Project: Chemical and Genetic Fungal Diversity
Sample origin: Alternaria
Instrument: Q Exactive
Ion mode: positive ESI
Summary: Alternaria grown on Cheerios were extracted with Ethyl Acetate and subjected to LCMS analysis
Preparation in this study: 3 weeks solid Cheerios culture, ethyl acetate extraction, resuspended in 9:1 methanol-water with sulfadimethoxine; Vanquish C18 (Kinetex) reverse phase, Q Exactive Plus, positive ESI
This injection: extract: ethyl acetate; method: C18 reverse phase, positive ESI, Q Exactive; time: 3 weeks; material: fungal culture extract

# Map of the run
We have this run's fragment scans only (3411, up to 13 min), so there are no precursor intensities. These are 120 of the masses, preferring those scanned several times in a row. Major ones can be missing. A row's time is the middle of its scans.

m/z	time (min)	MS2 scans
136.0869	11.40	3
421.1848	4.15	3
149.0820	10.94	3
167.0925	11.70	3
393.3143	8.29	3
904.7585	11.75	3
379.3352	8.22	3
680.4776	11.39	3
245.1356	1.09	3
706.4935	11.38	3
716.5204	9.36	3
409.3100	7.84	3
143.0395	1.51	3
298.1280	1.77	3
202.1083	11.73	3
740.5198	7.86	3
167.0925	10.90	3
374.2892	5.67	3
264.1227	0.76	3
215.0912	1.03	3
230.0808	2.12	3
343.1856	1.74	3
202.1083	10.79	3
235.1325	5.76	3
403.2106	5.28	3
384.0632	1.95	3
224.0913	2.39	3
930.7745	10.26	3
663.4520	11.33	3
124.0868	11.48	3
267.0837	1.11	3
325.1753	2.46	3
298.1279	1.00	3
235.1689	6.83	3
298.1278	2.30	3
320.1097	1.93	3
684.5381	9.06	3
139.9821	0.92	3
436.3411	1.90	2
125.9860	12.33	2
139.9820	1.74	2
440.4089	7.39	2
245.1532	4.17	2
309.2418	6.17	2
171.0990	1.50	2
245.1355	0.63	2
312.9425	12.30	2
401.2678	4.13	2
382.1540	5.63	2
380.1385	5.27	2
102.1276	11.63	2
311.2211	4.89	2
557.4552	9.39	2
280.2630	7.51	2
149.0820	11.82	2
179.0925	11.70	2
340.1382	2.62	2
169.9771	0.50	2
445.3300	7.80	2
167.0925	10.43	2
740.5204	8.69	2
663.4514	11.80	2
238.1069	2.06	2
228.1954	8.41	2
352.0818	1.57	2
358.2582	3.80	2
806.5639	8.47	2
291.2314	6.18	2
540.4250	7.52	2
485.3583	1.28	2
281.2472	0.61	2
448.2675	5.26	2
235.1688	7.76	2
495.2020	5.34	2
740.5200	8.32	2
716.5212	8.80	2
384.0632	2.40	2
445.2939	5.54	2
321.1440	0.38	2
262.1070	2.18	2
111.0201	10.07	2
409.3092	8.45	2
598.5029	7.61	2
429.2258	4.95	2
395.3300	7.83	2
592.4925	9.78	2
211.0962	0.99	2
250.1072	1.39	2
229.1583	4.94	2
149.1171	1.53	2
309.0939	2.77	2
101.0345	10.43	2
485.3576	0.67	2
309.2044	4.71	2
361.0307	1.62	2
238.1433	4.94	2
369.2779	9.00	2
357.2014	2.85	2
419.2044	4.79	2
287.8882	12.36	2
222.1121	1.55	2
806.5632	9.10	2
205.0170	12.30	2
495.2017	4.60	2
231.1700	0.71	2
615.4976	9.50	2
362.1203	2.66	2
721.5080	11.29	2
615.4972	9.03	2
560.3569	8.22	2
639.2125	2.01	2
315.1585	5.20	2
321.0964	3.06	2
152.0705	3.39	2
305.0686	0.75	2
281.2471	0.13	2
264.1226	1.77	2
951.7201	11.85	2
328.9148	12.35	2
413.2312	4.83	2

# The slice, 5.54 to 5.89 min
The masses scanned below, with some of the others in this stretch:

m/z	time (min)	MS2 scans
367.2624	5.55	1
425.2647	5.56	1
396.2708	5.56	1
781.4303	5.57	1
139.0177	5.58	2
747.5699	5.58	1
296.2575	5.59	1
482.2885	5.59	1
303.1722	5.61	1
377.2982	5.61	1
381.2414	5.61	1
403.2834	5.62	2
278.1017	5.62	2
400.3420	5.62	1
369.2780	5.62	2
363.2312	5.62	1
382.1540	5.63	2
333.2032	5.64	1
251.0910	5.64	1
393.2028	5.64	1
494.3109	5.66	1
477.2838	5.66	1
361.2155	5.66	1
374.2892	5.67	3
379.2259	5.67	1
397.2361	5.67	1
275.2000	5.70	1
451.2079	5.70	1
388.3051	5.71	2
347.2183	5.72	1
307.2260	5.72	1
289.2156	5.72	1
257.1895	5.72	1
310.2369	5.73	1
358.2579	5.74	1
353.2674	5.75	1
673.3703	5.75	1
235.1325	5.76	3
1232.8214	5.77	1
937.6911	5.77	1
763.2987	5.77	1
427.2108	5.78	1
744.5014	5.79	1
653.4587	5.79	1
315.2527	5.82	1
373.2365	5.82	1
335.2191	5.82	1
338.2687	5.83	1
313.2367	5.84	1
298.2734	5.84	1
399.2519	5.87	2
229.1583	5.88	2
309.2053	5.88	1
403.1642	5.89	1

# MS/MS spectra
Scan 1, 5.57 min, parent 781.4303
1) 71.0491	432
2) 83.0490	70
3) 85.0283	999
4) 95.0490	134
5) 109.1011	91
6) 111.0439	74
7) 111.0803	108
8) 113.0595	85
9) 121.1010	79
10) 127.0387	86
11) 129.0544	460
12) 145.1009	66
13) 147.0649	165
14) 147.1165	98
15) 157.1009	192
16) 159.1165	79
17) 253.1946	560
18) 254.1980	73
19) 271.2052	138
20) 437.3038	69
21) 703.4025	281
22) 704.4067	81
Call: Small ions: 159.1165 C12H15+, 157.1009 C12H13+, 147.1165 C11H15+, 147.0649 C6H11O4+, 145.1009 C11H13+, 129.0544 C6H9O3+, 127.0387 C6H7O3+, 113.0595 C6H9O2+, 111.0803 C7H11O+, 111.0439 C6H7O2+, 109.1011 C8H13+, 95.0490 C6H7O+, 85.0283 C4H5O2+, 83.0490 C5H7O+, 71.0491 C4H7O+. Formula: undetermined. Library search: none.

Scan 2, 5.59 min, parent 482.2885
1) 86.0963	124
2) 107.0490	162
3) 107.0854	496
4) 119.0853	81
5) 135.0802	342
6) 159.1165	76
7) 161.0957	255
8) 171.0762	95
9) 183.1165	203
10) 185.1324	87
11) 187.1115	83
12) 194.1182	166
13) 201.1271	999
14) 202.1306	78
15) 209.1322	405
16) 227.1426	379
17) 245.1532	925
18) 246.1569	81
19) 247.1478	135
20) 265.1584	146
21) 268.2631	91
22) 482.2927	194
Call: Ion formula probably C29H40NO5+. A better scan would help confirm this. Estimated probability 0.81.
Annotated peaks: 86.0963 = C5H12N+; 107.0490 = C7H7O+; 107.0854 = C8H11+; 119.0853 = C9H11+; 135.0802 = C9H11O+; 159.1165 = C12H15+; 161.0957 = C11H13O+; 183.1165 = C14H15+; 185.1324 = C14H17+; 187.1115 = C13H15O+; 194.1182 = C11H16NO2+; 201.1271 = C14H17O+; 209.1322 = C16H17+; 227.1426 = C16H19O+; 245.1532 = C16H21O2+; 247.1478 = C19H19+; 265.1584 = C19H21O+; 268.2631 = C17H34NO+; 482.2927 = C29H40NO5+ precursor

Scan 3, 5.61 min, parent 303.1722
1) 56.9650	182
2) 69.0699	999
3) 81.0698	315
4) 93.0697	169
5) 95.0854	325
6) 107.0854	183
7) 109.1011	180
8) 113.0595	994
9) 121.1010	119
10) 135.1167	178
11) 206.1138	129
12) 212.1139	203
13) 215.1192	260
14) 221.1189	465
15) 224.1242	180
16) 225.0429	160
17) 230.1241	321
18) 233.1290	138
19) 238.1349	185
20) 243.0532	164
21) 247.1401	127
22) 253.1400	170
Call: Small ions: 135.1167 C10H15+, 113.0595 C6H9O2+, 109.1011 C8H13+, 107.0854 C8H11+, 95.0854 C7H11+, 93.0697 C7H9+, 81.0698 C6H9+, 69.0699 C5H9+. Formula: undetermined. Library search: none.

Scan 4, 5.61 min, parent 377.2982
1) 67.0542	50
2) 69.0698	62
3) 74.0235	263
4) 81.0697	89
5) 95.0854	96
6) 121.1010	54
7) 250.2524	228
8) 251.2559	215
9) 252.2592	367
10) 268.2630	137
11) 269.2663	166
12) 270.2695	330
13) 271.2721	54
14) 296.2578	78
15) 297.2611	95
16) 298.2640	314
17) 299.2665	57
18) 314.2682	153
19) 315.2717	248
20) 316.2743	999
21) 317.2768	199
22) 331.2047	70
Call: Small ions: 95.0854 C7H11+, 81.0697 C6H9+, 74.0235 C2H4NO2+, 69.0698 C5H9+, 67.0542 C5H7+. Formula: undetermined. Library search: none.

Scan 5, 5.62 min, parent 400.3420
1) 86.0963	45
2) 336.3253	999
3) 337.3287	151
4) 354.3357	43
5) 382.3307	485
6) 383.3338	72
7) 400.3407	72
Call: Composition C23H46NO4+; not identified further. Estimated probability 1.00. Likely class: Carboxylic acids and derivatives.
Annotated peaks: 86.0963 = C5H12N+; 336.3253 = C22H42NO+ loss of CH2O2 + H2O; 354.3357 = C22H44NO2+ loss of CH2O2; 382.3307 = C23H44NO3+ loss of H2O; 400.3407 = C23H46NO4+ precursor

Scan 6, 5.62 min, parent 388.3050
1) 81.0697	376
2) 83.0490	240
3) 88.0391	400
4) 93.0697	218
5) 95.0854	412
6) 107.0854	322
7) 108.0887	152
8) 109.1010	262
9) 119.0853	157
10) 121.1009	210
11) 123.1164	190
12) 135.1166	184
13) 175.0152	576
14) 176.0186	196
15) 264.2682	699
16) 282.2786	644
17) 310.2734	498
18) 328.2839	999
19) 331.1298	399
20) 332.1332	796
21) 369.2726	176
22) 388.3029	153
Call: Ion formula probably C21H42NO5+. Estimated probability 0.81.
Annotated peaks: 81.0697 = C6H9+; 83.0490 = C5H7O+; 88.0391 = C3H6NO2+; 93.0697 = C7H9+; 95.0854 = C7H11+; 107.0854 = C8H11+; 109.1010 = C8H13+; 119.0853 = C9H11+; 123.1164 = C9H15+; 135.1166 = C10H15+; 264.2682 = C18H34N+; 282.2786 = C18H36NO+; 310.2734 = C19H36NO2+ loss of C2H6O3; 328.2839 = C19H38NO3+ loss of C2H4O2; 388.3029 = C21H42NO5+ precursor

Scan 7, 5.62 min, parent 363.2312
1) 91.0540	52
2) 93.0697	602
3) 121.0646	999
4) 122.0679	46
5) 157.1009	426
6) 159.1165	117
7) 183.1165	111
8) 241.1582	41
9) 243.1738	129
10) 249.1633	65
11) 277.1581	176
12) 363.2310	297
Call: Ion formula probably C25H31O2+. Estimated probability 0.52.
Annotated peaks: 91.0540 = C7H7+; 93.0697 = C7H9+; 121.0646 = C8H9O+; 157.1009 = C12H13+; 159.1165 = C12H15+; 183.1165 = C14H15+; 241.1582 = C17H21O+; 243.1738 = C17H23O+; 249.1633 = C19H21+; 277.1581 = C20H21O+ loss of C5H10O; 363.2310 = C25H31O2+ precursor

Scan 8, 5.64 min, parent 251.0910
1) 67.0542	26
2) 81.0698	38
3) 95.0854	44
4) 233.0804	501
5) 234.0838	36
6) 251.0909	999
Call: [M+H]+ of C13H14O5; best candidate, uncertain: Citrinin, CC1=C2C(=COC(C)C2C)C(=O)C(C(=O)O)=C1O. Estimated probability 0.67. Likely class: Benzopyrans.
Annotated peaks: 67.0542 = C5H7+; 81.0698 = C6H9+; 95.0854 = C7H11+; 233.0804 = C13H13O4+ loss of H2O; 251.0909 = C13H15O5+ precursor
Candidates for C13H14O5 [M+H]+, with the chance of each: Citrinin, CC1=C2C(=COC(C)C2C)C(=O)C(C(=O)O)=C1O (0.67); not listed (0.33)

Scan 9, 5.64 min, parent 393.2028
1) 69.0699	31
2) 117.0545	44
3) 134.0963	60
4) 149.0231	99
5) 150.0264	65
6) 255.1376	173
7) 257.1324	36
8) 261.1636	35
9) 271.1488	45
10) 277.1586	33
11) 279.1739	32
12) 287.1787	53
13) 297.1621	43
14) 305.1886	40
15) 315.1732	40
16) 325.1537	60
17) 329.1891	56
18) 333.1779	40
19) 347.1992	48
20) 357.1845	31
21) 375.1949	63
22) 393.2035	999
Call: Composition C23H30NaO4+; not identified further. This ion alone may not settle the call. Estimated probability 0.97.
Annotated peaks: 69.0699 = C5H9+; 117.0545 = C5H9O3+; 149.0231 = C8H5O3+; 255.1376 = C17H19O2+; 257.1324 = C20H17+; 261.1636 = C20H21+; 277.1586 = C20H21O+; 279.1739 = C20H23O+; 287.1787 = C22H23+; 305.1886 = C22H25O+; 315.1732 = C23H23O+; 393.2035 = C23H30NaO4+ precursor

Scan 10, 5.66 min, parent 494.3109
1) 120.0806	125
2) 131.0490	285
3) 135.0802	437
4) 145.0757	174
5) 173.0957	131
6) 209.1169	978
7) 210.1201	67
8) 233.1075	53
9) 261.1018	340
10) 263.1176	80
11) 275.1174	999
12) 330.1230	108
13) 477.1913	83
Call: Ion formula probably C27H44NO7+. Estimated probability 0.61.
Annotated peaks: 120.0806 = C8H10N+; 131.0490 = C9H7O+; 135.0802 = C9H11O+; 173.0957 = C12H13O+; 209.1169 = C12H17O3+
Candidates for C27H40O7 [M+NH4]+, with the chance of each: CCCCOCCOCC(O)COc1ccc(C(C)(C)c2ccc(OCC(O)CO)cc2)cc1 (0.14); not listed (0.86)

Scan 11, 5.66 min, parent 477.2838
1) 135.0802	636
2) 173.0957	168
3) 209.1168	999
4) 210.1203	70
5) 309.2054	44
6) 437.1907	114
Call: Likely CCCCOCCOCC(O)COc1ccc(C(C)(C)c2ccc(OCC(O)CO)cc2)cc1 (C27H40O7, [M+H]+). Estimated probability 0.74. Likely class: Benzene and substituted derivatives.
Annotated peaks: 135.0802 = C9H11O+; 173.0957 = C12H13O+; 209.1168 = C12H17O3+ from *C(C)(C)c1ccc(OCC(O)CO)cc1; 309.2054 = C18H29O4+
Candidates for C27H40O7 [M+H]+, with the chance of each: CCCCOCCOCC(O)COc1ccc(C(C)(C)c2ccc(OCC(O)CO)cc2)cc1 (0.74); not listed (0.26)

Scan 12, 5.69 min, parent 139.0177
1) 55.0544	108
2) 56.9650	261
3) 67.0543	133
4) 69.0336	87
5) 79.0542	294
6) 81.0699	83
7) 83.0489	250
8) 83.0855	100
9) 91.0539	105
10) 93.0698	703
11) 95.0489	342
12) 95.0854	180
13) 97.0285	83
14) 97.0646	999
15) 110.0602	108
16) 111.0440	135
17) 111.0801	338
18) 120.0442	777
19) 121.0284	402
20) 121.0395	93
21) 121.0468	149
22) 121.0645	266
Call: Probably not a sample metabolite as such: calcium adduct ion, CaC4H7N2O+. A better scan would help confirm this. Estimated probability 0.77.

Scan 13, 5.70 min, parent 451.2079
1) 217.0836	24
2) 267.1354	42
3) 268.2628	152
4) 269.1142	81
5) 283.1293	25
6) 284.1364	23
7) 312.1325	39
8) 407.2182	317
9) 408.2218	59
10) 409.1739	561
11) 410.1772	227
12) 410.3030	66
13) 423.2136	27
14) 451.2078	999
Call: Composition C25H32NaO6+; not identified further. A better scan would help confirm this.

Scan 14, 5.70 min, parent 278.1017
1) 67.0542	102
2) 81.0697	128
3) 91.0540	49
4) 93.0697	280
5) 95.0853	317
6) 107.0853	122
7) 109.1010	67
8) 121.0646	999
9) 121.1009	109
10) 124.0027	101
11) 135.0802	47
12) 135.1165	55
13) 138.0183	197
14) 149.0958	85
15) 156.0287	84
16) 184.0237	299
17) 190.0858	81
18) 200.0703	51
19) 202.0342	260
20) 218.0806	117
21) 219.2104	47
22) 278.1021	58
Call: Likely MCA17-1, CC=CC=CC=CC(O)=C1C(=O)NC(CC(=O)O)C1=O (C14H15NO5, [M+H]+). Estimated probability 0.73.
Annotated peaks: 67.0542 = C5H7+ from *C=CC=CC; 81.0697 = C6H9+; 91.0540 = C7H7+; 93.0697 = C7H9+ from *C=CC=CC=CC; 95.0853 = C7H11+ from *C=CC=CC=CC; 107.0853 = C8H11+; 109.1010 = C8H13+; 121.0646 = C8H9O+; 135.0802 = C9H11O+; 138.0183 = C6H4NO3+; 149.0958 = C10H13O+; 156.0287 = C6H6NO4+; 184.0237 = C7H6NO5+ from *C(O)=C1C(=O)NC(CC(=O)O)C1=O; 190.0858 = C11H12NO2+ loss of C3H4O3; 200.0703 = C12H10NO2+ loss of C2H6O3; 218.0806 = C12H12NO3+ from *C1NC(=O)C(=C(O)C=CC=CC=CC)C1=O; 278.1021 = C14H16NO5+ precursor
Candidates for C14H15NO5 [M+H]+, with the chance of each: MCA17-1, CC=CC=CC=CC(O)=C1C(=O)NC(CC(=O)O)C1=O (0.73); not listed (0.27)

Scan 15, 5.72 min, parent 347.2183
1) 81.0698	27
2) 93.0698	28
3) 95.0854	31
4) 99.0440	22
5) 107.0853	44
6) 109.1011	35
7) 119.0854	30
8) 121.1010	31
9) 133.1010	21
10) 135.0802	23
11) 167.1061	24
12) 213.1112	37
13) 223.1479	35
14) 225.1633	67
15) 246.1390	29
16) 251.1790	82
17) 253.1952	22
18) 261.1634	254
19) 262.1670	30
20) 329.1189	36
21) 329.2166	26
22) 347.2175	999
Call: C19H32NaO4+; most likely C19H32O4 as [M+Na]+. No structure assigned. This ion alone may not settle the call. Estimated probability 0.81.
Annotated peaks: 81.0698 = C6H9+; 93.0698 = C7H9+; 95.0854 = C7H11+; 99.0440 = C5H7O2+; 107.0853 = C8H11+; 109.1011 = C8H13+; 119.0854 = C9H11+; 133.1010 = C10H13+; 135.0802 = C9H11O+; 167.1061 = C10H15O2+; 213.1112 = C11H17O4+; 223.1479 = C17H19+; 225.1633 = C17H21+; 251.1790 = C19H23+; 253.1952 = C19H25+; 347.2175 = C19H32NaO4+ precursor

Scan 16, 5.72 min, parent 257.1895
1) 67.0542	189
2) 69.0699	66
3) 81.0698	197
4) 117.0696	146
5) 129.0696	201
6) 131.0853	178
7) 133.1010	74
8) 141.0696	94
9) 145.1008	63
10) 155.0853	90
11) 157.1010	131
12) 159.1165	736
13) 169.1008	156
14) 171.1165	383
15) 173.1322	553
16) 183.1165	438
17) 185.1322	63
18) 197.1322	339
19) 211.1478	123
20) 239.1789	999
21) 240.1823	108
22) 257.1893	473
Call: Composition C18H25O+; not identified further. Estimated probability 1.00.
Annotated peaks: 67.0542 = C5H7+; 69.0699 = C5H9+; 81.0698 = C6H9+; 117.0696 = C9H9+; 129.0696 = C10H9+; 131.0853 = C10H11+; 133.1010 = C10H13+; 141.0696 = C11H9+; 145.1008 = C11H13+; 155.0853 = C12H11+; 157.1010 = C12H13+; 159.1165 = C12H15+ loss of C6H10O; 169.1008 = C13H13+ loss of C5H12O; 171.1165 = C13H15+ loss of C5H10O; 173.1322 = C13H17+ loss of C5H8O; 183.1165 = C14H15+ loss of C4H10O; 185.1322 = C14H17+ loss of C4H8O; 197.1322 = C15H17+ loss of C3H8O; 211.1478 = C16H19+ loss of C2H6O; 239.1789 = C18H23+ loss of H2O; 257.1893 = C18H25O+ precursor

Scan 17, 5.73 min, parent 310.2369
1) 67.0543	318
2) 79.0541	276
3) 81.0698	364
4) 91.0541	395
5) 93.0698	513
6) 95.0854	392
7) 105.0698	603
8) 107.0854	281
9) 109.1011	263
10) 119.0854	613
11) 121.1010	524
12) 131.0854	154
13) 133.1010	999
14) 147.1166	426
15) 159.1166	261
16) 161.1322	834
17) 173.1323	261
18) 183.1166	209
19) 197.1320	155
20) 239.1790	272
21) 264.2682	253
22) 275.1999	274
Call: Composition C18H32NO3+; not identified further. Estimated probability 1.00.
Annotated peaks: 67.0543 = C5H7+; 79.0541 = C6H7+; 81.0698 = C6H9+; 91.0541 = C7H7+; 93.0698 = C7H9+; 95.0854 = C7H11+; 105.0698 = C8H9+; 107.0854 = C8H11+; 109.1011 = C8H13+; 119.0854 = C9H11+; 131.0854 = C10H11+; 133.1010 = C10H13+; 147.1166 = C11H15+; 159.1166 = C12H15+; 161.1322 = C12H17+; 197.1320 = C15H17+; 239.1790 = C18H23+; 275.1999 = C18H27O2+ loss of H2O + NH3

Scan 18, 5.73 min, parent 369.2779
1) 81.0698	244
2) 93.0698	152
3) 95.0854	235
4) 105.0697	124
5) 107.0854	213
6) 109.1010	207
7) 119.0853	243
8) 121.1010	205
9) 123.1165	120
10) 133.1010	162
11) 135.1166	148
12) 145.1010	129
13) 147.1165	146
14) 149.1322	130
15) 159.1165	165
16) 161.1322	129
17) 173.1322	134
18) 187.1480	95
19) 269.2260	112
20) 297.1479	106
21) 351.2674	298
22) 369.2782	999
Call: Composition C25H37O2+; not identified further. Estimated probability 1.00.
Annotated peaks: 81.0698 = C6H9+; 93.0698 = C7H9+; 95.0854 = C7H11+; 105.0697 = C8H9+; 107.0854 = C8H11+; 109.1010 = C8H13+; 119.0853 = C9H11+; 123.1165 = C9H15+; 133.1010 = C10H13+; 135.1166 = C10H15+; 145.1010 = C11H13+; 147.1165 = C11H15+; 149.1322 = C11H17+; 159.1165 = C12H15+; 161.1322 = C12H17+; 173.1322 = C13H17+; 187.1480 = C14H19+; 269.2260 = C20H29+; 351.2674 = C25H35O+ loss of H2O; 369.2782 = C25H37O2+ precursor

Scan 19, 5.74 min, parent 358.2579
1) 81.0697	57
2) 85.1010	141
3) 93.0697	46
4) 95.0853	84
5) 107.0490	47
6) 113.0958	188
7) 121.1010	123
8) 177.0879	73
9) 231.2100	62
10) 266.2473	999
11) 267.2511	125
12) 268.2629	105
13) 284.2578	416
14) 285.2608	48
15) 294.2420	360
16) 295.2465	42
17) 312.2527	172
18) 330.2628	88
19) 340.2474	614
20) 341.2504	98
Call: C19H36NO5+; most likely C19H35NO5 as [M+H]+. No structure assigned. Estimated probability 0.99.
Annotated peaks: 81.0697 = C6H9+; 85.1010 = C6H13+; 93.0697 = C7H9+; 95.0853 = C7H11+; 107.0490 = C7H7O+; 113.0958 = C7H13O+; 231.2100 = C17H27+; 266.2473 = C17H32NO+ loss of C2H4O4; 268.2629 = C17H34NO+ loss of C2H2O4; 284.2578 = C17H34NO2+ loss of C2H2O3; 294.2420 = C18H32NO2+ loss of CH2O2 + H2O; 312.2527 = C18H34NO3+ loss of CH2O2; 330.2628 = C18H36NO4+ loss of CO; 340.2474 = C19H34NO4+ loss of H2O

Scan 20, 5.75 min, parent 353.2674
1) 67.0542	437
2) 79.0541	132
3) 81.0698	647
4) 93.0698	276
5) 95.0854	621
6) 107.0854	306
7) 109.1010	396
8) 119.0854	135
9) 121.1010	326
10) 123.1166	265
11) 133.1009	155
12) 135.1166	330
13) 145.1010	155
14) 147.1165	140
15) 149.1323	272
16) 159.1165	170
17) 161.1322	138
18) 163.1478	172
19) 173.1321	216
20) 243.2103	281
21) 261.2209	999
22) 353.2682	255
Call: Lipid MG 18:3 (C21H36O4, [M+H]+); chains and positions are not fixed. Estimated probability 0.93.
Annotated peaks: 67.0542 = C5H7+; 79.0541 = C6H7+; 81.0698 = C6H9+; 93.0698 = C7H9+; 95.0854 = C7H11+; 107.0854 = C8H11+; 109.1010 = C8H13+; 119.0854 = C9H11+; 123.1166 = C9H15+; 133.1009 = C10H13+; 135.1166 = C10H15+; 145.1010 = C11H13+; 147.1165 = C11H15+; 149.1323 = C11H17+; 159.1165 = C12H15+; 161.1322 = C12H17+; 163.1478 = C12H19+; 173.1321 = C13H17+; 243.2103 = C18H27+; 261.2209 = C18H29O+ loss of C3H8O3; 353.2682 = C21H37O4+ precursor

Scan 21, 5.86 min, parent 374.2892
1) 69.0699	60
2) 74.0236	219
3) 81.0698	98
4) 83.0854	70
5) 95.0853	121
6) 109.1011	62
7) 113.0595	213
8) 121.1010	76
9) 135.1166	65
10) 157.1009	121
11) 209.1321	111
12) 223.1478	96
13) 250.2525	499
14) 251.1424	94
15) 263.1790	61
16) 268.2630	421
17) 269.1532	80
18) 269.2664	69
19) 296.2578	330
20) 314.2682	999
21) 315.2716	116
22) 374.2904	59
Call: C20H40NO5+; most likely C20H39NO5 as [M+H]+. No structure assigned. Estimated probability 0.93.
Annotated peaks: 69.0699 = C5H9+; 74.0236 = C2H4NO2+; 81.0698 = C6H9+; 83.0854 = C6H11+; 95.0853 = C7H11+; 109.1011 = C8H13+; 113.0595 = C6H9O2+; 135.1166 = C10H15+; 157.1009 = C12H13+; 250.2525 = C17H32N+; 268.2630 = C17H34NO+; 296.2578 = C18H34NO2+ loss of C2H6O3; 314.2682 = C18H36NO3+ loss of C2H4O2; 374.2904 = C20H40NO5+ precursor
Candidates for C20H39NO5 [M+H]+, with the chance of each: CCCCCCCCCCCCCC(CC(O)C(N)C(=O)O)OC(C)=O (in silico) (0.12); not listed (0.88)

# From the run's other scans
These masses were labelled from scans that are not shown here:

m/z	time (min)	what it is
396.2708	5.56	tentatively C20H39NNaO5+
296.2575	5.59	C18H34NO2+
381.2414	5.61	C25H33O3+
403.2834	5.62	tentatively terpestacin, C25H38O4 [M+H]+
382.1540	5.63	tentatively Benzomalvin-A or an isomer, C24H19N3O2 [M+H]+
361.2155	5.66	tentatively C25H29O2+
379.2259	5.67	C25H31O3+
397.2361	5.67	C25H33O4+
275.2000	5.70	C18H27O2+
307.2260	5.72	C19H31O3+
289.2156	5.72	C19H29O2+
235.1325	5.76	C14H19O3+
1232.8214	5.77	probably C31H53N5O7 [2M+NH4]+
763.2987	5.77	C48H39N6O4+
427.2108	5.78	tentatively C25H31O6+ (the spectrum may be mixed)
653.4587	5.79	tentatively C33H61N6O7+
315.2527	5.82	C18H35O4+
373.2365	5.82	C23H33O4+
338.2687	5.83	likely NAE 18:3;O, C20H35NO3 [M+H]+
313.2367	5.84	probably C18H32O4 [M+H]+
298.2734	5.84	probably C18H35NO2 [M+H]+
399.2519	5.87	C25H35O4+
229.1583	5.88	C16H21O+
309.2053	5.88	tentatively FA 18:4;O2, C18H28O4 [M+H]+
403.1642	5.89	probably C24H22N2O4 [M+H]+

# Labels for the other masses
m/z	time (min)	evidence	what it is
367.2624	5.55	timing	probably [M+H-2H2O]+ of the molecule that gives 403.2834 (tentatively terpestacin)
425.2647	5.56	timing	probably [M+Na]+ of the molecule that gives 403.2834 (tentatively terpestacin)
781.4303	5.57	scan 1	no label
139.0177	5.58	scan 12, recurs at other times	probably a calcium adduct ion (perhaps background, or a peak's tail)
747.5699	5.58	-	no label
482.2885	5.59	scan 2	tentatively C29H40NO5+
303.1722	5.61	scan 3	no label
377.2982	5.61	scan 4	no label
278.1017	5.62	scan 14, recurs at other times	likely MCA17-1, C14H15NO5 [M+H]+ (perhaps background, or a peak's tail)
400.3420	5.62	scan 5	C23H46NO4+
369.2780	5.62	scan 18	C25H37O2+
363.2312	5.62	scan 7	tentatively C25H31O2+
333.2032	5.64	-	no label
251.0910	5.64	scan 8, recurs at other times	tentatively Citrinin, C13H14O5 [M+H]+ (perhaps background, or a peak's tail)
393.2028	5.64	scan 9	probably C23H30NaO4+
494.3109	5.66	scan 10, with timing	probably [M+NH4]+ of the molecule that gives 477.2838 (C27H40O7), usually a lab contaminant
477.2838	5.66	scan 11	likely CCCCOCCOCC(O)COc1ccc(C(C)(C)c2ccc(OCC(O)CO)cc2)cc1, C27H40O7 [M+H]+, usually a lab contaminant
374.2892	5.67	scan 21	probably C20H39NO5 [M+H]+
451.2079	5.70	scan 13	probably C25H32NaO6+
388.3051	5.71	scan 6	tentatively C21H42NO5+
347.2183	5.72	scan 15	probably C19H32O4 [M+Na]+
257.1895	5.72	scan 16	C18H25O+
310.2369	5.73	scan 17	C18H32NO3+
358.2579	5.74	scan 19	probably C19H35NO5 [M+H]+
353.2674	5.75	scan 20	MG 18:3, C21H36O4 [M+H]+
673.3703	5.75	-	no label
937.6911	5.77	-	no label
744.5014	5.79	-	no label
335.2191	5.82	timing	probably [M+Na]+ of the molecule that gives 313.2367 (C18H32O4)

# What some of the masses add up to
- At 5.62 min, 3 masses probably come from one molecule, tentatively terpestacin (C25H38O4): 403.2834 [M+H]+, 425.2647 [M+Na]+ and 367.2624 [M+H-2H2O]+.
- At 5.66 min, 2 masses probably come from one molecule, likely CCCCOCCOCC(O)COc1ccc(C(C)(C)c2ccc(OCC(O)CO)cc2)cc1 (C27H40O7), usually a lab contaminant: 477.2838 [M+H]+ and 494.3109 [M+NH4]+.
- At 5.84 min, 2 masses probably come from one molecule, C18H32O4: 313.2367 [M+H]+ and 335.2191 [M+Na]+.